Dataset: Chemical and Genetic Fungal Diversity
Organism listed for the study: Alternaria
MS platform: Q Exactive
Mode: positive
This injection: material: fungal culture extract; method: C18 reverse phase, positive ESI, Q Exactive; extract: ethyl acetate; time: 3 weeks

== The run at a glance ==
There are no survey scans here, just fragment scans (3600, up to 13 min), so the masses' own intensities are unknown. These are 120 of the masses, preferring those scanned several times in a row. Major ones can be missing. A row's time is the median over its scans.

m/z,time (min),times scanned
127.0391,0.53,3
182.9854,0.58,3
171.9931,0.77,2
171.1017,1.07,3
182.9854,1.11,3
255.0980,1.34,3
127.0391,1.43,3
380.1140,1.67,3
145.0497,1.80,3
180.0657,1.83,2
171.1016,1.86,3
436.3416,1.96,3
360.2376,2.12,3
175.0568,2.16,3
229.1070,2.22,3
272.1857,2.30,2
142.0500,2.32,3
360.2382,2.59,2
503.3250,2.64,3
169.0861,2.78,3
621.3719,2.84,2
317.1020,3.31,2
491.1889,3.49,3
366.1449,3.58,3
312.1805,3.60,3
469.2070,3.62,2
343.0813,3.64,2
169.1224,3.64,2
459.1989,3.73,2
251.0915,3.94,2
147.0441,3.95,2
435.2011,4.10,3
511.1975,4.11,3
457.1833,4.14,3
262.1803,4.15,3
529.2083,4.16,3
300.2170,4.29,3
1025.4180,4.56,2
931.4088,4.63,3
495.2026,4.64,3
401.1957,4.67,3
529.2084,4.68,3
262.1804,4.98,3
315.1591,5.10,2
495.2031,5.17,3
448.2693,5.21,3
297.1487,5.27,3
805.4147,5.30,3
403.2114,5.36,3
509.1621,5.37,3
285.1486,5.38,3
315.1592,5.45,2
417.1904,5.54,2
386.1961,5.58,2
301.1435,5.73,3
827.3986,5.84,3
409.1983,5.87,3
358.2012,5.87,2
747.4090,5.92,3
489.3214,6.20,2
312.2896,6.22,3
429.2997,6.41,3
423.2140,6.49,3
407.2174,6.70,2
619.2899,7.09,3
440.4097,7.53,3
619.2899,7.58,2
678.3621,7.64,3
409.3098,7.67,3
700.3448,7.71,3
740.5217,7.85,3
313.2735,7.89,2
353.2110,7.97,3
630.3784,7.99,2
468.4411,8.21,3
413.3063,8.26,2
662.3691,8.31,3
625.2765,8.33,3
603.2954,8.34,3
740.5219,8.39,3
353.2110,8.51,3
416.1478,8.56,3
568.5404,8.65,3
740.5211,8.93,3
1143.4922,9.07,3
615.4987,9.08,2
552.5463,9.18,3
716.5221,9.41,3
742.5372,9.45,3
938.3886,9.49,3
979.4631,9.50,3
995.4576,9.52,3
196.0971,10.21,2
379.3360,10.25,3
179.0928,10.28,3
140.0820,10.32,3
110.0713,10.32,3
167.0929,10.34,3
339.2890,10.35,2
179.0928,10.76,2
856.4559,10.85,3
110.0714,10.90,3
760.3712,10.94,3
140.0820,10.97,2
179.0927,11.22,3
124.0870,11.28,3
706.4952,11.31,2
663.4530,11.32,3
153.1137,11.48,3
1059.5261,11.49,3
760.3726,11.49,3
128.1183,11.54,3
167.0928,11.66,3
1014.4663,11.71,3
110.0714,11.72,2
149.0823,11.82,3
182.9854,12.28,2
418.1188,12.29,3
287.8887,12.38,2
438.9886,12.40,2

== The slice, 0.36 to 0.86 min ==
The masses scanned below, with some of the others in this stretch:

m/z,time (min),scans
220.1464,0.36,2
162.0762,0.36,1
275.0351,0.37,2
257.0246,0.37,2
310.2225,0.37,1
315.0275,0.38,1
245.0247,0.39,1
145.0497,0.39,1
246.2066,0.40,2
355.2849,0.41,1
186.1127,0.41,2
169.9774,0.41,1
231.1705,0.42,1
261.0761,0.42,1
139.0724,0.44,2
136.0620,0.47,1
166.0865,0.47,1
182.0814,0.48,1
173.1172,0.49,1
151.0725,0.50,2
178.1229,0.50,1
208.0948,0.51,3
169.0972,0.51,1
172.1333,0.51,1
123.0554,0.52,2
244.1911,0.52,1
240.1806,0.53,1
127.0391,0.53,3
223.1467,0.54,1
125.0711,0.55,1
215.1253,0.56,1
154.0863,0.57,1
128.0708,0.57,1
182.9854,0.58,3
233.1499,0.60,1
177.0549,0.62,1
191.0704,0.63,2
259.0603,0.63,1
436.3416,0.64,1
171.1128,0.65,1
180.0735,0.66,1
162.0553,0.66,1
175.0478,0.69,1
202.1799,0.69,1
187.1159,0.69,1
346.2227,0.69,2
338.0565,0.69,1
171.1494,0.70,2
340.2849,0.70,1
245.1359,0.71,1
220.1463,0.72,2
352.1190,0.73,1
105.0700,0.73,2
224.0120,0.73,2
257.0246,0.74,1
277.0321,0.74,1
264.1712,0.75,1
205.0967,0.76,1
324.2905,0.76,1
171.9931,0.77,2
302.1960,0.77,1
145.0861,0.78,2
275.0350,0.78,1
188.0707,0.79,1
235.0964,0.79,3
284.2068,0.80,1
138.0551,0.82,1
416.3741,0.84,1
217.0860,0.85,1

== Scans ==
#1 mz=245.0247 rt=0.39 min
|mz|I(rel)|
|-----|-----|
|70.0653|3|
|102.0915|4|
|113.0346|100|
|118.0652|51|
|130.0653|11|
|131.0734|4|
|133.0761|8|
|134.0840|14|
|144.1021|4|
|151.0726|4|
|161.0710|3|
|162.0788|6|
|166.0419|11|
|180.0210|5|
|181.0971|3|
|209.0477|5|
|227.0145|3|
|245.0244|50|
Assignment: By mass alone: 113.0346 C4H5N2O2+.

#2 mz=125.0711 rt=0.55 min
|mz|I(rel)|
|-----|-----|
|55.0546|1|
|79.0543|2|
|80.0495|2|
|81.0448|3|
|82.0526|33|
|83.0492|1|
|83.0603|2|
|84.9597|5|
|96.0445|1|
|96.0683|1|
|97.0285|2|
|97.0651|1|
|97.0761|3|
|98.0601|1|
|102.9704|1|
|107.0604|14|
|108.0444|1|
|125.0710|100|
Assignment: Ion C6H9N2O+, likely [M+H]+ of C6H8N2O; structure open.
Peak formulas, by exact mass:
125.0710: precursor
107.0604: C6H7N2+
97.0761: C5H9N2+
83.0603: C4H7N2+
81.0448: C4H5N2+
80.0495: C5H6N+

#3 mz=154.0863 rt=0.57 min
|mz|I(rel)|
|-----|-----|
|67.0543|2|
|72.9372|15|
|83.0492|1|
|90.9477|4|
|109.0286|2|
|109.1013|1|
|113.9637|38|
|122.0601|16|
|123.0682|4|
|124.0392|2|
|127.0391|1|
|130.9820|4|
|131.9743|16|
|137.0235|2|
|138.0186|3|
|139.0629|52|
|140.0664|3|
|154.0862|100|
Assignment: Ion C8H12NO2+, likely [M+H]+ of C8H11NO2; structure open.
Peak formulas, by exact mass:
154.0862: precursor
139.0629: C7H9NO2+•
124.0392: C6H6NO2+
122.0601: C7H8NO+
Candidates for C8H11NO2 [M+H]+, with the chance of each:
2,4-dimethoxyaniline, COc1ccc(N)c(OC)c1: 7%
2,5-dimethoxyaniline, COc1ccc(OC)c(N)c1: 6%
none of these: 87%

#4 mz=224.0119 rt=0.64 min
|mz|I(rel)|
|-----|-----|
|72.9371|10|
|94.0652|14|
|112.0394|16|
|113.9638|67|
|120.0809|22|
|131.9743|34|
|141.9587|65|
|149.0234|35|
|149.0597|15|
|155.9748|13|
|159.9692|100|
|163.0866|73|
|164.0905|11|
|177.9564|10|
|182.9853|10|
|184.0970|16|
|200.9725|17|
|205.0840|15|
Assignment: Probably not a sample metabolite as such: iron adduct ion, FeC7H10N3O2+.

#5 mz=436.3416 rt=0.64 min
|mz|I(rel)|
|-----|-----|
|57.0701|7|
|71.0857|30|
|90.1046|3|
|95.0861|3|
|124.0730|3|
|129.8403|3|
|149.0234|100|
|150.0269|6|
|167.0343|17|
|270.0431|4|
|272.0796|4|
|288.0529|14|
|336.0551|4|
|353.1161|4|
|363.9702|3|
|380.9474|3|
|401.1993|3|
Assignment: Ion formula C26H46NO4+; adduct and structure open. Class: Benzene and substituted derivatives. This scan alone may not settle the call.
Peak formulas, by exact mass:
167.0343: C8H7O4+
149.0234: C8H5O3+
71.0857: C5H11+
57.0701: C4H9+
Candidates for C26H42O4 [M+NH4]+, with the chance of each:
Dinonyl phthalate, CCCCCCCCCOC(=O)c1ccccc1C(=O)OCCCCCCCCC: 12%
Octyl decyl phthalate, CCCCCCCCCCOC(=O)c1ccccc1C(=O)OCCCCCCCC: 5%
2-(6-ethylhexadecan-7-yloxycarbonyl)benzoic acid, CCCCCCCCCC(OC(=O)c1ccccc1C(=O)O)C(CC)CCCCC: 5%
2-octadecoxycarbonylbenzoic acid, CCCCCCCCCCCCCCCCCCOC(=O)c1ccccc1C(=O)O: 4%
2-(5-ethylhexadecan-6-yloxycarbonyl)benzoic acid, CCCCCCCCCCC(OC(=O)c1ccccc1C(=O)O)C(CC)CCCC: 4%
none of these: 70%

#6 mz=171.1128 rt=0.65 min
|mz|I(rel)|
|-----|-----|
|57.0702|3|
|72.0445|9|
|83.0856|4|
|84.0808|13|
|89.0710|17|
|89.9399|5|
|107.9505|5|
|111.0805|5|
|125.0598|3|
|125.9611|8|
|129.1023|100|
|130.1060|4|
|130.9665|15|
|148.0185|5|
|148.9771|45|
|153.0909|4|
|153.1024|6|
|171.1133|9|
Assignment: Ion C8H15N2O2+, likely [M+H]+ of C8H14N2O2; structure open.
Peak formulas, by exact mass:
171.1133: precursor
153.1024: C8H13N2O+
129.1023: C6H13N2O+
111.0805: C7H11O+
89.0710: C3H9N2O+
84.0808: C5H10N+
83.0856: C6H11+
72.0445: C3H6NO+

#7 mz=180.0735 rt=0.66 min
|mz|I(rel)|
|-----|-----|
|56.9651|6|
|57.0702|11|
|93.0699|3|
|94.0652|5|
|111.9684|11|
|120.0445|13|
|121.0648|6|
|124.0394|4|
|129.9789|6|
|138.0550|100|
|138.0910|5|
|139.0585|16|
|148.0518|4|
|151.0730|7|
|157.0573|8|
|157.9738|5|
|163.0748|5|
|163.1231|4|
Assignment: Best ion formula, uncertain: C10H11O3+. The selected precursor is its M+1 isotope peak.

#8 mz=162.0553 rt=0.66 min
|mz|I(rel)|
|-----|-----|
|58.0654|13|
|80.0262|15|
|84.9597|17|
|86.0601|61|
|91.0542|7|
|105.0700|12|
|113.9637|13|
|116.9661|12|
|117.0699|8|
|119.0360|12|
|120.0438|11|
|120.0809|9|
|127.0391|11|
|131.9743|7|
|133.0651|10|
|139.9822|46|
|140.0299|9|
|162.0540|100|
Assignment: Best ion formula, uncertain: C9H8NO2+.

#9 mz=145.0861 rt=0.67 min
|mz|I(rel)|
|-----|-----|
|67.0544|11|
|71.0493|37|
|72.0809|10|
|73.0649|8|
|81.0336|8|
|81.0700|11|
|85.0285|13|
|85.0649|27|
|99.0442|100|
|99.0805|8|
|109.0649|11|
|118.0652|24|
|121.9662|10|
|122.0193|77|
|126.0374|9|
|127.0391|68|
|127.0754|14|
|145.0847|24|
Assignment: Ion C7H13O3+, likely [M+H]+ of C7H12O3; structure open.
Peak formulas, by exact mass:
145.0847: precursor
127.0754: C7H11O2+
109.0649: C7H9O+
99.0805: C6H11O+
99.0442: C5H7O2+
85.0649: C5H9O+
85.0285: C4H5O2+
81.0700: C6H9+
81.0336: C5H5O+
73.0649: C4H9O+
71.0493: C4H7O+
67.0544: C5H7+
Candidates for C7H12O3 [M+H]+, with the chance of each:
Ethyl levulinate, CCOC(=O)CCC(C)=O: 17%
none of these: 83%

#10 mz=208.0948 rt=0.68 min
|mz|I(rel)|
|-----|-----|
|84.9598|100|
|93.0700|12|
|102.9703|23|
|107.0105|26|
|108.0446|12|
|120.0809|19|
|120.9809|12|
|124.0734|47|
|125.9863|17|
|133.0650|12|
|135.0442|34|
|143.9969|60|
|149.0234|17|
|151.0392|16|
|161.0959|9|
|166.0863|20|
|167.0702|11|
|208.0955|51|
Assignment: Best ion formula, uncertain: C9H15NNaO3+. Another ion of the same compound would help confirm this.

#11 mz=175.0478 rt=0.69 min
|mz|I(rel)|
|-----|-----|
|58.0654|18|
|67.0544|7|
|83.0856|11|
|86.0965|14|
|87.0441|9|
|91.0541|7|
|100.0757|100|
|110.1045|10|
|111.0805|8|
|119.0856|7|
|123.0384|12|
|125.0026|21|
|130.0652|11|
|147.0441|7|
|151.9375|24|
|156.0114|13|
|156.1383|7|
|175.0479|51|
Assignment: Ion formula C7H8N2NaO2+; adduct and structure open. Another ion of the same compound would help confirm this. Some main peaks are unassigned, so the spectrum may be mixed.

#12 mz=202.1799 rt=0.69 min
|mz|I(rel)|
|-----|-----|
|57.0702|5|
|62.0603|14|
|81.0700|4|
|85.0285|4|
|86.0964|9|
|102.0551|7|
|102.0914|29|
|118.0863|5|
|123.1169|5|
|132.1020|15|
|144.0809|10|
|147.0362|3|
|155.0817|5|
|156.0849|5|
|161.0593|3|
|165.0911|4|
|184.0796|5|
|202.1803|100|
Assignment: Ion C11H24NO2+, likely [M+H]+ of C11H23NO2; structure open.
Peak formulas, by exact mass:
202.1803: precursor
132.1020: C6H14NO2+
123.1169: C9H15+
118.0863: C5H12NO2+
102.0914: C5H12NO+
102.0551: C4H8NO2+
86.0964: C5H12N+
85.0285: C4H5O2+
81.0700: C6H9+
62.0603: C2H8NO+
57.0702: C4H9+

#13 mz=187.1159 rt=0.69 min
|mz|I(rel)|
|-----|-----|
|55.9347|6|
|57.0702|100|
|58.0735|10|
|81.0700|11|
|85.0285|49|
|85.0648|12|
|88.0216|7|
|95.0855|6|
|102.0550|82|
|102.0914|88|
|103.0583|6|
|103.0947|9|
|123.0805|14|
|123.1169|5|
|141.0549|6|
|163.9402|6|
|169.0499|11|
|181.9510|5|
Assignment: Ion C9H16NO3+, likely [M+H]+ of C9H15NO3; structure open. The selected precursor is its M+1 isotope peak.

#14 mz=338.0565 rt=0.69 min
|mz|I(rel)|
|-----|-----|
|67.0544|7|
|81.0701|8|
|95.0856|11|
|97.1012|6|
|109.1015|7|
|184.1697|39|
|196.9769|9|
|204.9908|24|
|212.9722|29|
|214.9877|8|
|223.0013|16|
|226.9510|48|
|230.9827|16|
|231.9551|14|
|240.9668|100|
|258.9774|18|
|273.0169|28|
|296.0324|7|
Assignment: Probably not a sample metabolite as such: iron adduct ion, FeC13H18N2O5+.

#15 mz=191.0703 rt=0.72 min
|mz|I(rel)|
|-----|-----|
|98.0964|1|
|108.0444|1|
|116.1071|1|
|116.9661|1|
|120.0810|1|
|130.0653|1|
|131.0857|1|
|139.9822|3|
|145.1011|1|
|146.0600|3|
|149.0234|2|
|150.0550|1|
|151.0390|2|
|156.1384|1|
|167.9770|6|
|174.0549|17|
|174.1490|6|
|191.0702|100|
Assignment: Best ion formula, uncertain: C11H11O3+. This scan alone may not settle the call.

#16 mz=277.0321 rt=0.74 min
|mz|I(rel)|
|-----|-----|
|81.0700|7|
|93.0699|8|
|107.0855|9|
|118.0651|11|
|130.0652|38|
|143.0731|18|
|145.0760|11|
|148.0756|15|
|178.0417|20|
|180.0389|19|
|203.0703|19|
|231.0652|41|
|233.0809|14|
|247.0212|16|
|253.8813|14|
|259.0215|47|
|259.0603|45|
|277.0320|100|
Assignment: Best ion formula, uncertain: C11H13Cl2N2O2+. The selected precursor is its M+2 isotope peak.

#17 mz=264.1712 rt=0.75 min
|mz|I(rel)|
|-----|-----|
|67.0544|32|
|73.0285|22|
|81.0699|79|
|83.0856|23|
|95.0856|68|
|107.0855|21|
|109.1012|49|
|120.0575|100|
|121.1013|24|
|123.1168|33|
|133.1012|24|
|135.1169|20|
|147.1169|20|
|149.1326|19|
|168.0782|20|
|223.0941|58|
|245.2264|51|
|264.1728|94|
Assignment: By mass alone: 149.1326 C11H17+, 147.1169 C11H15+, 135.1169 C10H15+, 133.1012 C10H13+, 123.1168 C9H15+, 121.1013 C9H13+, 109.1012 C8H13+, 107.0855 C8H11+, 95.0856 C7H11+, 83.0856 C6H11+, 81.0699 C6H9+, 73.0285 C3H5O2+, 67.0544 C5H7+. Formula candidates: C12H27NO3P+, score 0.14.

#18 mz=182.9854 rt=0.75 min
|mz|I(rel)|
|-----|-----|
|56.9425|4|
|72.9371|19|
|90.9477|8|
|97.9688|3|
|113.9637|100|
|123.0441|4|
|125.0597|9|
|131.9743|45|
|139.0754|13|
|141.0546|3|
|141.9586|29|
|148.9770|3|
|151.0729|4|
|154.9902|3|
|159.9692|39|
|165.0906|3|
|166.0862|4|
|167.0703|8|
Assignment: Likely inorganic or metal-containing ion.

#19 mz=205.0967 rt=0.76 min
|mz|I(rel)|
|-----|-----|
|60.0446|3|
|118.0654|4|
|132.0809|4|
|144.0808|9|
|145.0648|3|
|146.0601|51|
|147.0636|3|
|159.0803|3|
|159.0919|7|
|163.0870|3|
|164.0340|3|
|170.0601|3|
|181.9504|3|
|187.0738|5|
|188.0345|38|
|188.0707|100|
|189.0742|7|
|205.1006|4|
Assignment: [M+H]+ of C11H12N2O2, probably Tryptophan, NC(Cc1c[nH]c2ccccc12)C(=O)O. Class: Indoles and derivatives.
Peak formulas, by exact mass:
188.0707: C11H10NO2+
159.0919: C10H11N2+ tryptophan immonium
146.0601: C9H8NO+
144.0808: C10H10N+
Candidates for C11H12N2O2 [M+H]+, with the chance of each:
Tryptophan, NC(Cc1c[nH]c2ccccc12)C(=O)O: 86%
none of these: 14%

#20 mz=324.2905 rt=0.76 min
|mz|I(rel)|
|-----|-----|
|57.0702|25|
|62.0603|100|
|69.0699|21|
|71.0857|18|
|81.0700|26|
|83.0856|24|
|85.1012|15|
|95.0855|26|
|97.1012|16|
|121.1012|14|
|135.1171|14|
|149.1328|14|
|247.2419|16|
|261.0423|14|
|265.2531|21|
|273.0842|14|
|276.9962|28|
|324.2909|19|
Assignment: Level 3: NAE 18:2 | C20H37NO2 | [M+H]+.
Peak formulas, by exact mass:
324.2909: precursor
265.2531: C18H33O+
247.2419: C18H31+
149.1328: C11H17+
135.1171: C10H15+
121.1012: C9H13+
97.1012: C7H13+
95.0855: C7H11+
85.1012: C6H13+
83.0856: C6H11+
81.0700: C6H9+
71.0857: C5H11+
69.0699: C5H9+
62.0603: C2H8NO+
57.0702: C4H9+

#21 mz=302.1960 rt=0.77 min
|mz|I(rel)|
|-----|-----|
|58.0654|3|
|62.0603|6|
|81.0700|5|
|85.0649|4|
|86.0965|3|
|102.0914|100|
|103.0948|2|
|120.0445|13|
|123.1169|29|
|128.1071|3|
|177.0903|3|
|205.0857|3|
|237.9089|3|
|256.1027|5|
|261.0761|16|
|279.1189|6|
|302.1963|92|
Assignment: Tentatively CC1(C)CC(OC(=O)CCC(=O)O)CC(C)(C)N1CCO (C15H27NO5, [M+H]+).
Peak formulas, by exact mass:
302.1963: precursor
123.1169: C9H15+
120.0445: C7H6NO+
102.0914: C5H12NO+
81.0700: C6H9+
62.0603: C2H8NO+
Candidates for C15H27NO5 [M+H]+, with the chance of each:
CC1(C)CC(OC(=O)CCC(=O)O)CC(C)(C)N1CCO: 62%
CC1(C)CC(O)CC(C)(C)N1CCOC(=O)CCC(=O)O: 5%
CCON1C(C)(C)CC(OC(=O)CCC(=O)O)CC1(C)C: 4%
CC(O)N1C(C)(C)CC(OC(=O)CCC(=O)O)CC1(C)C: 3%
none of these: 26%

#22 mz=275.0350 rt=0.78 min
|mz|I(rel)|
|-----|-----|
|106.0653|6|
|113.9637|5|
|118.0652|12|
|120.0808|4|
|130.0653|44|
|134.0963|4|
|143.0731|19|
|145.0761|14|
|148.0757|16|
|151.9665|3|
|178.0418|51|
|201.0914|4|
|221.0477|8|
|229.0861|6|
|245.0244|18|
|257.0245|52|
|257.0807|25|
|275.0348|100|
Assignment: Ion formula C11H13Cl2N2O2+; adduct and structure open.
Peak formulas, by exact mass:
275.0348: precursor
257.0245: C11H11Cl2N2O+
245.0244: C10H11Cl2N2O+
221.0477: C11H10ClN2O+
178.0418: C10H9ClN+
151.9665: C4H4Cl2NO+
148.0757: C9H10NO+
145.0761: C9H9N2+
143.0731: C10H9N+•
134.0963: C9H12N+
130.0653: C9H8N+
120.0808: C8H10N+
118.0652: C8H8N+
106.0653: C7H8N+

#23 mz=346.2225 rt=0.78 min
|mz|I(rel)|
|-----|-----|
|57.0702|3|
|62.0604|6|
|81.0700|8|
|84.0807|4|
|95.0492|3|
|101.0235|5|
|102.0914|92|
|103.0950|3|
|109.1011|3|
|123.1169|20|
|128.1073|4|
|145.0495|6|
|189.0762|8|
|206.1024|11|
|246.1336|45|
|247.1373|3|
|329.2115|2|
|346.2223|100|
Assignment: Ion C17H32NO6+, likely [M+H]+ of C17H31NO6; structure open.
Peak formulas, by exact mass:
346.2223: precursor
246.1336: C11H20NO5+
206.1024: C8H16NO5+
189.0762: C8H13O5+
145.0495: C6H9O4+
123.1169: C9H15+
102.0914: C5H12NO+
101.0235: C4H5O3+
84.0807: C5H10N+
81.0700: C6H9+
62.0604: C2H8NO+
Candidates for C17H31NO6 [M+H]+, with the chance of each:
CC1(C)CC(O)CC(C)(C)N1CCOC(=O)CCC(=O)OCCO (in silico): 16%
COC(=O)CC(OCCN1C(C)(C)CC(O)CC1(C)C)C(=O)OC: 3%
none of these: 81%

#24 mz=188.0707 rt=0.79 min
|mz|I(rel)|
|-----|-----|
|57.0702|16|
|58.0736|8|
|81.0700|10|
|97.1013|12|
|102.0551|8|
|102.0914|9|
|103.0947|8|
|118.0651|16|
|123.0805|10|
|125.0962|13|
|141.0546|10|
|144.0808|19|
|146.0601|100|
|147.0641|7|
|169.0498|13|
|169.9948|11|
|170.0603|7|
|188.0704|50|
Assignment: Comes out with scan 19, and the two masses fit one molecule, C11H12N2O2, as [M+H]+ there and [M+H-NH3]+ here. The ion is then C11H10NO2+.
Peak formulas, by exact mass:
188.0704: precursor
170.0603: C11H8NO+
146.0601: C9H8NO+
144.0808: C10H10N+
118.0651: C8H8N+

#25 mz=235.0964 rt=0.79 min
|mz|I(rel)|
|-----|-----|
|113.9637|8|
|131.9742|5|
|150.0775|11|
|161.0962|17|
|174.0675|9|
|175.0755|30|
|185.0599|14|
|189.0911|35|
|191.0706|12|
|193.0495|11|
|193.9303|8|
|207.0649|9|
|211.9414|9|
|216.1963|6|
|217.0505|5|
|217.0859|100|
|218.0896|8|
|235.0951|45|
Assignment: Ion C13H15O4+, likely [M+H]+ of C13H14O4; structure open.
Peak formulas, by exact mass:
235.0951: precursor
217.0859: C13H13O3+
207.0649: C11H11O4+
193.0495: C10H9O4+
191.0706: C11H11O3+
189.0911: C12H13O2+
185.0599: C12H9O2+
175.0755: C11H11O2+
161.0962: C11H13O+

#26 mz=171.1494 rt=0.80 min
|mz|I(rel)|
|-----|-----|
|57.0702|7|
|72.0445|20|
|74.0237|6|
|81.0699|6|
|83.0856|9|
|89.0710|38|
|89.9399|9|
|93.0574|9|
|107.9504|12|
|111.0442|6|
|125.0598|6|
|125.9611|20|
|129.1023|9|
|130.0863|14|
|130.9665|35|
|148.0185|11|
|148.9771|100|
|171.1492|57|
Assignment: Best ion formula, uncertain: C9H19N2O+. Some main peaks are unassigned, so the spectrum may be mixed.

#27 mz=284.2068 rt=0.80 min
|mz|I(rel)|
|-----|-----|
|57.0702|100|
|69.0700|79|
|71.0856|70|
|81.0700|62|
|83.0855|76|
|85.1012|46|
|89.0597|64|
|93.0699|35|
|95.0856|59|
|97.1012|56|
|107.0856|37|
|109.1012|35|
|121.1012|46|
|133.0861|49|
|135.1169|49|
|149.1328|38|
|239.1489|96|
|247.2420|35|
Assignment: Ion C12H30NO6+, likely [M+NH4]+ of C12H26O6; structure open.
Peak formulas, by exact mass:
239.1489: C10H23O6+
149.1328: C11H17+
135.1169: C10H15+
133.0861: C6H13O3+
121.1012: C9H13+
109.1012: C8H13+
107.0856: C8H11+
97.1012: C7H13+
95.0856: C7H11+
93.0699: C7H9+
89.0597: C4H9O2+
85.1012: C6H13+
83.0855: C6H11+
81.0700: C6H9+
71.0856: C5H11+
69.0700: C5H9+
57.0702: C4H9+
Candidates for C12H26O6 [M+NH4]+, with the chance of each:
3,6,9,12,15-Pentaoxaheptadecan-1-ol, CCOCCOCCOCCOCCOCCO: 10%
none of these: 90%

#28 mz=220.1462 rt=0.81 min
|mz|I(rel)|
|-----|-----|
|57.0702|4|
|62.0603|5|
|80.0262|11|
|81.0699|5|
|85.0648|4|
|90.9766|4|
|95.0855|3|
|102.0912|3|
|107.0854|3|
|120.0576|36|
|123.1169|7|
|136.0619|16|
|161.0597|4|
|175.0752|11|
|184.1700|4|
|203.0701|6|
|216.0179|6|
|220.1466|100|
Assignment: Ion C11H23ClNO+, likely [M+H]+ of C11H22ClNO; structure open.
Peak formulas, by exact mass:
220.1466: precursor
184.1700: C11H22NO+
123.1169: C9H15+
120.0576: C5H11ClN+
107.0854: C8H11+
102.0912: C5H12NO+
95.0855: C7H11+
85.0648: C5H9O+
81.0699: C6H9+
80.0262: C2H7ClN+
62.0603: C2H8NO+
57.0702: C4H9+
Candidates for C11H22ClNO [M+H]+, with the chance of each:
CC1(C)CC(O)CC(C)(C)N1CCCl (in silico): 21%
none of these: 79%

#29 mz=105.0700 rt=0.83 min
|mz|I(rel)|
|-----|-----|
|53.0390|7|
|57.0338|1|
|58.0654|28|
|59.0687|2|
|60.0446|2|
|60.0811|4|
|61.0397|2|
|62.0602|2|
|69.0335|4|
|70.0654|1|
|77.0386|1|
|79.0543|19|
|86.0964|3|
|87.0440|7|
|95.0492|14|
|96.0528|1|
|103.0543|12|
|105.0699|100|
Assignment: By mass alone: 103.0543 C8H7+, 79.0543 C6H7+, 53.0390 C4H5+.

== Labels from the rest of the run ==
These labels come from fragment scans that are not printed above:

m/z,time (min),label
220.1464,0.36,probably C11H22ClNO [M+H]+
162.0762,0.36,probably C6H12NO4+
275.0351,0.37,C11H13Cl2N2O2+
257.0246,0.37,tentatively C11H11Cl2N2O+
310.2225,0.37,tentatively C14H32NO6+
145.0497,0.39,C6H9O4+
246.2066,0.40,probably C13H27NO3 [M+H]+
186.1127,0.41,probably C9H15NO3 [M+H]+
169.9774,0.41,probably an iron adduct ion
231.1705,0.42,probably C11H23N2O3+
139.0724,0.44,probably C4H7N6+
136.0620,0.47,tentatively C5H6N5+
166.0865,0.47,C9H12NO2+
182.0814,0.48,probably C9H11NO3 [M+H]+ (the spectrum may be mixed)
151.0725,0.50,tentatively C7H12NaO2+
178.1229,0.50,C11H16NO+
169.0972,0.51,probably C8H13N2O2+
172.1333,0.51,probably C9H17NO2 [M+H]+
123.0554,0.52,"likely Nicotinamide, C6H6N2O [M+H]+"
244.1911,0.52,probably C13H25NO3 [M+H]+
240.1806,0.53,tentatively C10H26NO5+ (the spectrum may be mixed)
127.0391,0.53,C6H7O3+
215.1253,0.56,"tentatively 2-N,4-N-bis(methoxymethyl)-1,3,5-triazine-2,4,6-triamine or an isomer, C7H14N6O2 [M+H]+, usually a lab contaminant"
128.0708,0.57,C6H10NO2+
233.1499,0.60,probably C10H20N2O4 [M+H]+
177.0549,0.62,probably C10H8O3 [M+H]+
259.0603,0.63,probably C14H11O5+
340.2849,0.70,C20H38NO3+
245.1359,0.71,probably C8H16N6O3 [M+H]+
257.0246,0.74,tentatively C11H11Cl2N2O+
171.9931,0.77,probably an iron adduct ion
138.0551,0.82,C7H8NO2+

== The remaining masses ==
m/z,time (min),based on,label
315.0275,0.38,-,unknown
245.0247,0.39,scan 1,unknown
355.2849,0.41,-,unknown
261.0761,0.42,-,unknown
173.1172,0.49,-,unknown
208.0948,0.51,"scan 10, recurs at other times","tentatively C9H15NNaO3+ (perhaps background, or a peak's tail)"
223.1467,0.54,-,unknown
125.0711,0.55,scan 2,probably C6H8N2O [M+H]+
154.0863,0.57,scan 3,probably C8H11NO2 [M+H]+
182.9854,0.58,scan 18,probably an inorganic or metal-containing ion
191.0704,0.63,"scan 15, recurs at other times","tentatively C11H11O3+ (perhaps background, or a peak's tail)"
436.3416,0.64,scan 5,probably C26H46NO4+
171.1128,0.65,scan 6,probably C8H14N2O2 [M+H]+
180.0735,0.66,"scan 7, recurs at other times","perhaps an isotope peak of C10H11O3+ (perhaps background, or a peak's tail)"
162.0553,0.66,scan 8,tentatively C9H8NO2+
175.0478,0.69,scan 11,probably C7H8N2NaO2+ (the spectrum may be mixed)
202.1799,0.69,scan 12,probably C11H23NO2 [M+H]+
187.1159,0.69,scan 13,perhaps an isotope peak of C9H16NO3+
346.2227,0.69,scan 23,probably C17H31NO6 [M+H]+
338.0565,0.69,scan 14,probably an iron adduct ion
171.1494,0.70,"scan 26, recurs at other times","tentatively C9H19N2O+ (the spectrum may be mixed) (perhaps background, or a peak's tail)"
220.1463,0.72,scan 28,probably C11H22ClNO [M+H]+
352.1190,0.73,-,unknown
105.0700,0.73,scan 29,unknown
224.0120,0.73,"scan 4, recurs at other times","probably an iron adduct ion (perhaps background, or a peak's tail)"
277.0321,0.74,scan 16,perhaps an isotope peak of C11H13Cl2N2O2+
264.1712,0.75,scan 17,unknown
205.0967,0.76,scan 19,"likely Tryptophan, C11H12N2O2 [M+H]+"
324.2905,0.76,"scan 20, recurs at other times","NAE 18:2, C20H37NO2 [M+H]+ (perhaps background, or a peak's tail)"
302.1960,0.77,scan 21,"tentatively CC1(C)CC(OC(=O)CCC(=O)O)CC(C)(C)N1CCO, C15H27NO5 [M+H]+, usually a lab contaminant"
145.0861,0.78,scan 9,probably C7H12O3 [M+H]+
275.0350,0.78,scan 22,C11H13Cl2N2O2+
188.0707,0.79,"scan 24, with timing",probably [M+H-NH3]+ of the molecule that gives 205.0967 (likely Tryptophan)
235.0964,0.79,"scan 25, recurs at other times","probably C13H14O4 [M+H]+ (perhaps background, or a peak's tail)"
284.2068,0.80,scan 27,probably C12H26O6 [M+NH4]+
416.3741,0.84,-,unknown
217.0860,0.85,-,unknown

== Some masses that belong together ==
- At 0.76 min, 2 masses probably come from one molecule, likely Tryptophan (C11H12N2O2): 205.0967 [M+H]+ and 188.0707 [M+H-NH3]+.